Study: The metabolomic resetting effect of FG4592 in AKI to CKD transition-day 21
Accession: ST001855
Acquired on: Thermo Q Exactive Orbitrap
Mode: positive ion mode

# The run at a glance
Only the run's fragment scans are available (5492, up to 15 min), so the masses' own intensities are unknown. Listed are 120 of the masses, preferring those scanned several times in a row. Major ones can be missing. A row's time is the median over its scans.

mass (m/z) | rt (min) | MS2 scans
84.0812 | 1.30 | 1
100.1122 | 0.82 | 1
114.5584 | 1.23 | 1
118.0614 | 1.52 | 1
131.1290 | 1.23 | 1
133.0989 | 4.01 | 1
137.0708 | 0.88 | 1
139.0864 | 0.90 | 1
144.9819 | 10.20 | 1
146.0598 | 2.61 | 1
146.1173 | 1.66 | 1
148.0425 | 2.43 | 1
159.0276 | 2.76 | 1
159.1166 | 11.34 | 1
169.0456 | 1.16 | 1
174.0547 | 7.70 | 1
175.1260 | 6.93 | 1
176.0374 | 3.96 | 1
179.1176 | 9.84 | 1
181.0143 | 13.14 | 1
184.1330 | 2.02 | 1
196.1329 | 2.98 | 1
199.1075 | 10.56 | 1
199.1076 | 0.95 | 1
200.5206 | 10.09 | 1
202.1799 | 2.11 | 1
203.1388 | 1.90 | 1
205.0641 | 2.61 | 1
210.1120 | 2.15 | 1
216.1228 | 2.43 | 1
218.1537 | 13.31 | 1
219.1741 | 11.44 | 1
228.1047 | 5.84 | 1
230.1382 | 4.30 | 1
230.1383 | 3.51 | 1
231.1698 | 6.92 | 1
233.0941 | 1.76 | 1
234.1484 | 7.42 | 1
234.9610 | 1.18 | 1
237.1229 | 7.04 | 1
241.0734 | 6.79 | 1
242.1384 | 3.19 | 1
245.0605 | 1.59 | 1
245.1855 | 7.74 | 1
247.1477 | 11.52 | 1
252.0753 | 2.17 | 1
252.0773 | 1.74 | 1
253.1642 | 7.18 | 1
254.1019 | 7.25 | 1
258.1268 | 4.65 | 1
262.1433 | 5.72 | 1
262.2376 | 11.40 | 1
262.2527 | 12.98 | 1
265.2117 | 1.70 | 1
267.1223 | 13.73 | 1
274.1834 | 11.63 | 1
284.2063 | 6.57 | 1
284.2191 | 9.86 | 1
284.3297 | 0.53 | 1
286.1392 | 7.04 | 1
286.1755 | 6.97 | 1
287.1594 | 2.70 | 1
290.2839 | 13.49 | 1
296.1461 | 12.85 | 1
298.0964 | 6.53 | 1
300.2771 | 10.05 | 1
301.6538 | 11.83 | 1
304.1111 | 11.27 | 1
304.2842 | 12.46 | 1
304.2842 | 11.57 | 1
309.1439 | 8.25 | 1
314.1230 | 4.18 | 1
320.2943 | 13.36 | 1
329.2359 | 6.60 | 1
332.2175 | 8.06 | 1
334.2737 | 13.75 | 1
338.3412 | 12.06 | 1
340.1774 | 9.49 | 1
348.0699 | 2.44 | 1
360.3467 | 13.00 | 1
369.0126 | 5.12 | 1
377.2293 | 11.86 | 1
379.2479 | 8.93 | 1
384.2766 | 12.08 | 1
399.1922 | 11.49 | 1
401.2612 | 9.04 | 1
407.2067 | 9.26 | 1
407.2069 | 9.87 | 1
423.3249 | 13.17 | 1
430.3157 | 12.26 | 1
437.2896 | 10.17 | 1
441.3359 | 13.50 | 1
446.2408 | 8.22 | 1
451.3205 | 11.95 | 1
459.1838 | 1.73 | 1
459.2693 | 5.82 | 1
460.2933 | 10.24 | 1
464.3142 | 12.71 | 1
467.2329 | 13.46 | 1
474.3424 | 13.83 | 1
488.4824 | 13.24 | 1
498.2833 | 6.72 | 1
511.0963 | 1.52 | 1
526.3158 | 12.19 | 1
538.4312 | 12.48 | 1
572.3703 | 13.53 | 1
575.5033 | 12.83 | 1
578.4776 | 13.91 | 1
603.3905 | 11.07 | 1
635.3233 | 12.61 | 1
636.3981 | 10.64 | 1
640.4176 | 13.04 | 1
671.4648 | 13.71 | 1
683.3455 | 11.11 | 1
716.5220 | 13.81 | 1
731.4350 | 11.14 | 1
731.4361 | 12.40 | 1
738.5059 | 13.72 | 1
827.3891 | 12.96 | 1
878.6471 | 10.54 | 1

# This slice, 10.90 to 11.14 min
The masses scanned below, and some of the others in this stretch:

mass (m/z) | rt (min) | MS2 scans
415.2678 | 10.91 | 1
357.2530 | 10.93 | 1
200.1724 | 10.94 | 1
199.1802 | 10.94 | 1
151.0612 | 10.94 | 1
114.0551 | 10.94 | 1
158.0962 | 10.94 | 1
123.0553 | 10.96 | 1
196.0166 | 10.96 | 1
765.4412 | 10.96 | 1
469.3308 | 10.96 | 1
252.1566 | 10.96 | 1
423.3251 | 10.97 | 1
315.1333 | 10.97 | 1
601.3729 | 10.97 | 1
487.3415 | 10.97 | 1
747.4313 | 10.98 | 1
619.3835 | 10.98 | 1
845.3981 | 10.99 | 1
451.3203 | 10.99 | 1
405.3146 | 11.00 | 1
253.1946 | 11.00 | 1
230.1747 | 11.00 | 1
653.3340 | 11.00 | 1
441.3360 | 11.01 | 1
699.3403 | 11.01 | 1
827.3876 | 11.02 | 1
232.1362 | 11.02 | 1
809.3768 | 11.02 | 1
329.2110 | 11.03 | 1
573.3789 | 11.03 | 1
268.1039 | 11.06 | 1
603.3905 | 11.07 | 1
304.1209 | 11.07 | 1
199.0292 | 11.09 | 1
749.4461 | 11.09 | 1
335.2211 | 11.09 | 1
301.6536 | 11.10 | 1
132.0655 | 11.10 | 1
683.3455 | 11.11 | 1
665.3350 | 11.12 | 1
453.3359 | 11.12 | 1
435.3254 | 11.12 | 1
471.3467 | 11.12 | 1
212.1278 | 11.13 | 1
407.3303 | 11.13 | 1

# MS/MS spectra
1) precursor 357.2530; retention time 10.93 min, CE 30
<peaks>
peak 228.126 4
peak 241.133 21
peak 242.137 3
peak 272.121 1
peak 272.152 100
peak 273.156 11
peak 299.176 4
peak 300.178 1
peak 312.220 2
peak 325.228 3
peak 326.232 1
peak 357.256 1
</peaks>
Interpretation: Composition C22H33N2O2+; not identified further.

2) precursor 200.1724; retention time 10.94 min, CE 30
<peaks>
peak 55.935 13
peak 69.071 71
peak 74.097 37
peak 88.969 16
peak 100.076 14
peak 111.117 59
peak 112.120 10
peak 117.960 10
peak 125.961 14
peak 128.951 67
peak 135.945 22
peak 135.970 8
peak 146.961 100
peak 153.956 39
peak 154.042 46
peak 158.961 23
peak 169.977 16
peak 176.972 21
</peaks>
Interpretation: Composition C12H23O2+; not identified further. What was isolated is the M+1 isotope of that ion. The spectrum may be mixed.

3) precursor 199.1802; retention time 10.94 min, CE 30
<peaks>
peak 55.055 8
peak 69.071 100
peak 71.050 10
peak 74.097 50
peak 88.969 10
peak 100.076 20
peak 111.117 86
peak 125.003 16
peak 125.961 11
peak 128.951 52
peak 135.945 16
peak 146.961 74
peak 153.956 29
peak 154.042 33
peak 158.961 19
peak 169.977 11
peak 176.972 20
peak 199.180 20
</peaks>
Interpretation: Peaks explained: 111.117 C8H15+, 100.076 C5H10NO+, 74.097 C4H12N+, 71.050 C4H7O+, 69.071 C5H9+, 55.055 C4H7+. Ion formula probably C11H23N2O+. Some main peaks are unassigned, so the spectrum may be mixed. The spectrum may be mixed.

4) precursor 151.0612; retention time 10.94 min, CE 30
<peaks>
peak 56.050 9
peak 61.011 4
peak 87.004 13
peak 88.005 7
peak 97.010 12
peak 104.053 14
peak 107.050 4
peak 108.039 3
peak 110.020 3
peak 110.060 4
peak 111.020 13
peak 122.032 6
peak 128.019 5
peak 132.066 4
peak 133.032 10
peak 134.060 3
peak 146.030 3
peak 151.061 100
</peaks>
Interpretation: Ion formula probably C6H7N4O+. This spectrum alone may not be enough to confirm it. The spectrum may be mixed.

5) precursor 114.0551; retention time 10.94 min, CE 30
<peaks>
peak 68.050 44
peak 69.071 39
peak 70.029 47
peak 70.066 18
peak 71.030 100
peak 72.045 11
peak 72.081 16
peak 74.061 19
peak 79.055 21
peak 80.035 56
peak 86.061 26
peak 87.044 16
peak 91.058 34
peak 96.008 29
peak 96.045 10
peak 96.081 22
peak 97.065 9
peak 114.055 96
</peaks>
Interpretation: Mass differences fit CH2O2 to 68.050. Ion formula probably C5H8NO2+. This scan alone may not settle the call. The spectrum may be mixed.

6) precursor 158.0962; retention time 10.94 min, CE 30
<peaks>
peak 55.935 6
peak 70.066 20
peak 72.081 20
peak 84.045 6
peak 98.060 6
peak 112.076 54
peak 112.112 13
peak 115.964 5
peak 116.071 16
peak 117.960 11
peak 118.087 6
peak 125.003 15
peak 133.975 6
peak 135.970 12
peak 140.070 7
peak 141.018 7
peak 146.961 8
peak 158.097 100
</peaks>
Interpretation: By mass alone: 70.066 C4H8N+. Often a marker: 70.066 (proline immonium); isomers are possible. Formula: undetermined. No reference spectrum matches. The spectrum may be mixed.

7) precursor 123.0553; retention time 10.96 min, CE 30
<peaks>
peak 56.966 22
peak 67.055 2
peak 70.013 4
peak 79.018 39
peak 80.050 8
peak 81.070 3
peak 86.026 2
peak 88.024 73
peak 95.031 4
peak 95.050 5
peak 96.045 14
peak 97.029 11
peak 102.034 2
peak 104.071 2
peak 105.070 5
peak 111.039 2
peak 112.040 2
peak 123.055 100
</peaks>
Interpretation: Mass differences fit HCN to 96.045, HNCO to 80.050. Fragments: 96.045 C5H6NO+, 80.050 C5H6N+, 79.018 C5H3O+. Likely formula C6H6N2O ([M+H]+, ion C6H7N2O+).

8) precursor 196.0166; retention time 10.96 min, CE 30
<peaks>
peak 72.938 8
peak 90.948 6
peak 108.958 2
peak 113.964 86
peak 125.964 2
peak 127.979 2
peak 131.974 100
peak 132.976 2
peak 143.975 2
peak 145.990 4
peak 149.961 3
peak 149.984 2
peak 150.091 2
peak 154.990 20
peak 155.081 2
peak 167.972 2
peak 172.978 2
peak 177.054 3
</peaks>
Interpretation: Likely inorganic or metal-containing ion.

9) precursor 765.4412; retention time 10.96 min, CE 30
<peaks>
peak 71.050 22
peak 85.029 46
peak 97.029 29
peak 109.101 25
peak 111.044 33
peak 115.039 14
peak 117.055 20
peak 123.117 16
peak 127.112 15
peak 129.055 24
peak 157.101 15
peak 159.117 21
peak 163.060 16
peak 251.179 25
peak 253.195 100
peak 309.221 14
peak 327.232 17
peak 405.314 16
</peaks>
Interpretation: Assigned product ions: 253.195 C19H25+, 111.044 C6H7O2+, 85.029 C4H5O2+. Ion formula probably C41H65O13+.

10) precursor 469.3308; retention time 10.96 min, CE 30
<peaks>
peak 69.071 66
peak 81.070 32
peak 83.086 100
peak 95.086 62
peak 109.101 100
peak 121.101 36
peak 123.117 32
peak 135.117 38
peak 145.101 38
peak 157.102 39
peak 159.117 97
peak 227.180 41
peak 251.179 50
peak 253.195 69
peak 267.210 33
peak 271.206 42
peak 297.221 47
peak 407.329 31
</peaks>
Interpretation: Peaks explained: 159.117 C12H15+, 109.101 C8H13+, 83.086 C6H11+. Composition C30H45O4+; not identified further.

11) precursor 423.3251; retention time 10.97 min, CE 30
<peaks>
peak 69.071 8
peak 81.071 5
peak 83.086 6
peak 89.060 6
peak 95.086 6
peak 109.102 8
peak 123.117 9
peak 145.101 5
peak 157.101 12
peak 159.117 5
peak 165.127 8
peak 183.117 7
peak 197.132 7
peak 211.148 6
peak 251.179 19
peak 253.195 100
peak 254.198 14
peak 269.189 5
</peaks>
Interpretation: Assigned product ions: 253.195 C19H25+, 251.179 C19H23+, 157.101 C12H13+, 123.117 C9H15+, 109.102 C8H13+, 69.071 C5H9+. Composition C29H43O2+; not identified further.

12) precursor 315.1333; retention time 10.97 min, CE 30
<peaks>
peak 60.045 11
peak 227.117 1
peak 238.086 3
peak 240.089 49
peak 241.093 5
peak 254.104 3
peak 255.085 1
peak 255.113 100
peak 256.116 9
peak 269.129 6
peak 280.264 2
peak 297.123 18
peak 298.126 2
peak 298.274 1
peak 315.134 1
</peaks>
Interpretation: Assigned ions: 297.123 C17H17N2O3+, 269.129 C16H17N2O2+, 255.113 C15H15N2O2+, 60.045 C2H6NO+. Likely formula C17H18N2O4 ([M+H]+, ion C17H19N2O4+).

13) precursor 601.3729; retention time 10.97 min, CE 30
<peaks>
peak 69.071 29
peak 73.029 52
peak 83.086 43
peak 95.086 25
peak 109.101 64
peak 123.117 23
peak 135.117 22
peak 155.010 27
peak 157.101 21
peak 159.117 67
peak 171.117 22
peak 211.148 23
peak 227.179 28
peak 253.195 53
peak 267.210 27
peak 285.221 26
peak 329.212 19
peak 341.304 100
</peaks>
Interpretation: By mass alone: 159.117 C12H15+, 109.101 C8H13+, 83.086 C6H11+, 73.029 C3H5O2+, 69.071 C5H9+. Formula: undetermined. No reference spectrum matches.

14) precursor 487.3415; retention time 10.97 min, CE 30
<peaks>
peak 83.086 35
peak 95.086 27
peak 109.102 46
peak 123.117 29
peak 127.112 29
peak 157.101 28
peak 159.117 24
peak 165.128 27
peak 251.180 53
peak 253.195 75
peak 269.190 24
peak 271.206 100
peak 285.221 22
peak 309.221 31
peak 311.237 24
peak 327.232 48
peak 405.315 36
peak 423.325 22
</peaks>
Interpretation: Fragment formulas: 327.232 C22H31O2+, 271.206 C19H27O+, 251.180 C19H23+. Composition C30H47O5+; not identified further.

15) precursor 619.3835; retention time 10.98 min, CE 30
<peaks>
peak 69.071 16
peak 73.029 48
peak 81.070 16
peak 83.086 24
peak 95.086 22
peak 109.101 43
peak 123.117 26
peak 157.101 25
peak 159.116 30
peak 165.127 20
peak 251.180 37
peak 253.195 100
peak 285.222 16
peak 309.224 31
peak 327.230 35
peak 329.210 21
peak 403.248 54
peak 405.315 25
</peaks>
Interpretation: Assigned ions: 403.248 C24H35O5+, 253.195 C19H25+, 251.180 C19H23+, 159.116 C12H15+, 109.101 C8H13+, 73.029 C3H5O2+. Ion formula probably C35H55O9+.

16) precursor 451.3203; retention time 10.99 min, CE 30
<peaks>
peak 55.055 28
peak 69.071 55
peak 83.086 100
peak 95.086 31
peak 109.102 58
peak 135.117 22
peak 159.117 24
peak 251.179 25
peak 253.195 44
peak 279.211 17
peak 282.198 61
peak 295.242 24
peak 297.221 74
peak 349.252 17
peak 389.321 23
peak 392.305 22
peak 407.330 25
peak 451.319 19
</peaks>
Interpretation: Fragment formulas: 297.221 C21H29O+, 253.195 C19H25+, 109.102 C8H13+, 95.086 C7H11+, 83.086 C6H11+, 69.071 C5H9+. Composition C30H43O3+; not identified further.

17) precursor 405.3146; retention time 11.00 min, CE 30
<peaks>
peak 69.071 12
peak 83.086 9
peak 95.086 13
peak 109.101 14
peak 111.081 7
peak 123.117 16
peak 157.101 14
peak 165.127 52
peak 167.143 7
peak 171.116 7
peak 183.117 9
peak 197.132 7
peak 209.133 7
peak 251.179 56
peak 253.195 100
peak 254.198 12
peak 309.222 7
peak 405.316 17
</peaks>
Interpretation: Fragments: 253.195 C19H25+, 251.179 C19H23+, 165.127 C11H17O+. Ion formula probably C29H41O+.

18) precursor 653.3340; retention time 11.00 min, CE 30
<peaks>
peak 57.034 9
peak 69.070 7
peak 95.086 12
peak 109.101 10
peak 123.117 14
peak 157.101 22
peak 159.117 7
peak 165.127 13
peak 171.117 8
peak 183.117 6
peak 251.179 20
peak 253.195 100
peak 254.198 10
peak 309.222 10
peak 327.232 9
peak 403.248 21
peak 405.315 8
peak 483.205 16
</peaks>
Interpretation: By mass alone: 171.117 C13H15+, 157.101 C12H13+, 123.117 C9H15+, 109.101 C8H13+, 95.086 C7H11+. Ranked ion formulas (unconfirmed): C34H53O10S+, score 0.45. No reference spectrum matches.

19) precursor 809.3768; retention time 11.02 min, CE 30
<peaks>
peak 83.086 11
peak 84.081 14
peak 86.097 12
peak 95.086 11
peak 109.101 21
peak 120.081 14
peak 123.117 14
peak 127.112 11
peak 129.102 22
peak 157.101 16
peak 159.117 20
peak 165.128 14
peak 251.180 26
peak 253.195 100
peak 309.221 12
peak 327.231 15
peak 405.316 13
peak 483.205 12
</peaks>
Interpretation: By mass alone: 157.101 C12H13+, 129.102 C6H13N2O+, 123.117 C9H15+, 109.101 C8H13+, 84.081 C5H10N+. Formula: undetermined. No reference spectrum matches.

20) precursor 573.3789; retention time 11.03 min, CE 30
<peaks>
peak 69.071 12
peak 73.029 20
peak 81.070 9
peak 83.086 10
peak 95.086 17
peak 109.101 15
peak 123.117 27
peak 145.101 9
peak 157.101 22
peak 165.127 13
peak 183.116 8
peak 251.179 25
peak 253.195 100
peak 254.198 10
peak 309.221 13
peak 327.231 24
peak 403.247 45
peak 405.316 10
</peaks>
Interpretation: Assigned ions: 253.195 C19H25+, 157.101 C12H13+, 123.117 C9H15+, 109.101 C8H13+, 95.086 C7H11+, 73.029 C3H5O2+. Ion formula probably C34H53O7+.

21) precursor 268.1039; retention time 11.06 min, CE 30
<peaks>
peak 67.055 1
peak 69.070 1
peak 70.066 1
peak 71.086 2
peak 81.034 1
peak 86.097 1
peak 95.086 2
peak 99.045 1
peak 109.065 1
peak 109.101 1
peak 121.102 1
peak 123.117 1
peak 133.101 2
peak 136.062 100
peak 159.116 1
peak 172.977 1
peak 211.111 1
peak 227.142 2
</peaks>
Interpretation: Mass differences fit C5H8O4 to 136.062. Tentatively Adenosine, Nc1ncnc2c1ncn2C1OC(CO)C(O)C1O or a related isomer (C10H13N5O4, [M+H]+).
Ranked candidates for C10H13N5O4 [M+H]+:
- Adenosine, Nc1ncnc2c1ncn2C1OC(CO)C(O)C1O 0.15
- not listed 0.85

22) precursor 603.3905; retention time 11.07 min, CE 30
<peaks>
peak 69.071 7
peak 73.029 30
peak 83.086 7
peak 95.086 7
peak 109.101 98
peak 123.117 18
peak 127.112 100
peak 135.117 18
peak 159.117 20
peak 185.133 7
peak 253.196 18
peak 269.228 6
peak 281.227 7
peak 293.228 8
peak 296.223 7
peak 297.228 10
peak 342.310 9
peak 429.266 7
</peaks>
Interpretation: By mass alone: 159.117 C12H15+, 127.112 C8H15O+, 123.117 C9H15+, 109.101 C8H13+, 73.029 C3H5O2+. Formula: undetermined. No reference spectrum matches.

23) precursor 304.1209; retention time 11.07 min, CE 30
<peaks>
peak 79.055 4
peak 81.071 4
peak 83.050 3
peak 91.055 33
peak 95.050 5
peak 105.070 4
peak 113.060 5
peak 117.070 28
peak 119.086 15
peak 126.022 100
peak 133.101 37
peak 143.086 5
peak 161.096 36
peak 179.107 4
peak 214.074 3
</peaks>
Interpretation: Peaks explained: 161.096 C11H13O+, 133.101 C10H13+, 126.022 C2H8NO3S+. A weak lead: FA 11:3;O amide of taurine, C13H21NO5S, [M+H]+.

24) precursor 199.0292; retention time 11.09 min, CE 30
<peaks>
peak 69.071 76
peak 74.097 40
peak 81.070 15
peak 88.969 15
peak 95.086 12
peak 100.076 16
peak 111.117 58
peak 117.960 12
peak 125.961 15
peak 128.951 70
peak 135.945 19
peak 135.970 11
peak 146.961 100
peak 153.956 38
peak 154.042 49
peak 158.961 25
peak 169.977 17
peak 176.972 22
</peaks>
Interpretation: Likely iron adduct ion: FeC7H13NO2+. The spectrum may be mixed.

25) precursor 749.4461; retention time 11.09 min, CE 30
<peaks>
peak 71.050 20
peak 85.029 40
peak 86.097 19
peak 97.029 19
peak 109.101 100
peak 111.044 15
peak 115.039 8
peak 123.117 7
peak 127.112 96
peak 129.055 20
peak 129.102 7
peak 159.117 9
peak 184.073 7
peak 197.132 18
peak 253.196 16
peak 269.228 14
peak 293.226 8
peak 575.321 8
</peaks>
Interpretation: By mass alone: 129.055 C6H9O3+, 127.112 C8H15O+, 109.101 C8H13+, 85.029 C4H5O2+, 71.050 C4H7O+. Formula: undetermined. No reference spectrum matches.

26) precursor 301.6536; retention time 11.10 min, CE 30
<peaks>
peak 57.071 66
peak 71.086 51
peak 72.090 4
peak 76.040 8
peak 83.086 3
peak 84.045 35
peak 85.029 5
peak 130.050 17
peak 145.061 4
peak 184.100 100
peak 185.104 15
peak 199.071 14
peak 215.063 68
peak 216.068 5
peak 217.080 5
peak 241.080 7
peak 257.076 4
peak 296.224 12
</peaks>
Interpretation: By mass alone: 85.029 C4H5O2+, 84.045 C4H6NO+, 76.040 C2H6NO2+, 71.086 C5H11+. Often a marker: 84.045 (glutamate or glutamine fragment); isomers are possible. Formula: undetermined. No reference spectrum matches. The spectrum may be mixed.

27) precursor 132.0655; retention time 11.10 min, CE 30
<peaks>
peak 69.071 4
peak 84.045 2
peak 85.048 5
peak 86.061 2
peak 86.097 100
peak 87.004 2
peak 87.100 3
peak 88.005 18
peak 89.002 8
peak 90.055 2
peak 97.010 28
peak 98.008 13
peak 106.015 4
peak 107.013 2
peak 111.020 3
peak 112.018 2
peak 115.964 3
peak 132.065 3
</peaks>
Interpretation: Ion formula probably C5H10NO3+. Some main peaks are unassigned, so the spectrum may be mixed. The spectrum may be mixed.

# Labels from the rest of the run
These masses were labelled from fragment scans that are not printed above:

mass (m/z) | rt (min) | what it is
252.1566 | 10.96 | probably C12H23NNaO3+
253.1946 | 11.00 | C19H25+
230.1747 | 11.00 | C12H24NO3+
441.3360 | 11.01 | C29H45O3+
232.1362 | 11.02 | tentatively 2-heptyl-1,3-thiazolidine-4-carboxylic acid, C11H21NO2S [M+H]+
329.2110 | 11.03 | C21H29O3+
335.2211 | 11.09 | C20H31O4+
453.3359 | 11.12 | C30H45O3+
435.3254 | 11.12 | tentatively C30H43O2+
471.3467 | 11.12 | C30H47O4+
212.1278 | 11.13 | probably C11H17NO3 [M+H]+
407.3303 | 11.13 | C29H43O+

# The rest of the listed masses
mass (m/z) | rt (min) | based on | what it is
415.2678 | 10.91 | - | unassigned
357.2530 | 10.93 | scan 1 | C22H33N2O2+
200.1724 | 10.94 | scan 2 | perhaps an isotope peak of C12H23O2+
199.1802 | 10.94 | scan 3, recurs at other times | tentatively C11H23N2O+ (the spectrum may be mixed) (perhaps background, or a peak's tail)
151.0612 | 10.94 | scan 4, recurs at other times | tentatively C6H7N4O+ (the spectrum may be mixed) (perhaps background, or a peak's tail)
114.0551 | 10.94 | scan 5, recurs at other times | tentatively C5H8NO2+ (the spectrum may be mixed) (perhaps background, or a peak's tail)
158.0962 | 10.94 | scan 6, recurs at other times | unassigned (perhaps background, or a peak's tail)
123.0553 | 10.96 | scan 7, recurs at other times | probably C6H6N2O [M+H]+ (perhaps background, or a peak's tail)
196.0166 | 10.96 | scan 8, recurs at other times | probably an inorganic or metal-containing ion (perhaps background, or a peak's tail)
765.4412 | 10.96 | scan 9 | tentatively C41H65O13+
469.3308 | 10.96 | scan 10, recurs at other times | C30H45O4+ (perhaps background, or a peak's tail)
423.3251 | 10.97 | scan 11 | C29H43O2+
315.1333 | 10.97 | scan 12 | probably C17H18N2O4 [M+H]+
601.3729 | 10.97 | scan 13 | unassigned
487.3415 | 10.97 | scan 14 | C30H47O5+
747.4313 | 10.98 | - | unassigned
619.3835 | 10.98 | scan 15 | tentatively C35H55O9+
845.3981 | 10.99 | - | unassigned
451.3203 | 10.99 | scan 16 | C30H43O3+
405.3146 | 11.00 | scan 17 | tentatively C29H41O+
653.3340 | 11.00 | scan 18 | unassigned
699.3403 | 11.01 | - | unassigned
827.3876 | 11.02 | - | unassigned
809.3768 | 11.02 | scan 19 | unassigned
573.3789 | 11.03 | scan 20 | tentatively C34H53O7+
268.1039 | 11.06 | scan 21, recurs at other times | tentatively Adenosine or an isomer, C10H13N5O4 [M+H]+ (perhaps background, or a peak's tail)
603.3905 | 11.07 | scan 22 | unassigned
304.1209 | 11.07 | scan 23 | tentatively FA 11:3;O amide of taurine, C13H21NO5S [M+H]+
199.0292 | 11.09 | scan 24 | probably an iron adduct ion
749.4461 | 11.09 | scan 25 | unassigned
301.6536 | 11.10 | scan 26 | unassigned
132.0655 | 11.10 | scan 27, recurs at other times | tentatively C5H10NO3+ (the spectrum may be mixed) (perhaps background, or a peak's tail)
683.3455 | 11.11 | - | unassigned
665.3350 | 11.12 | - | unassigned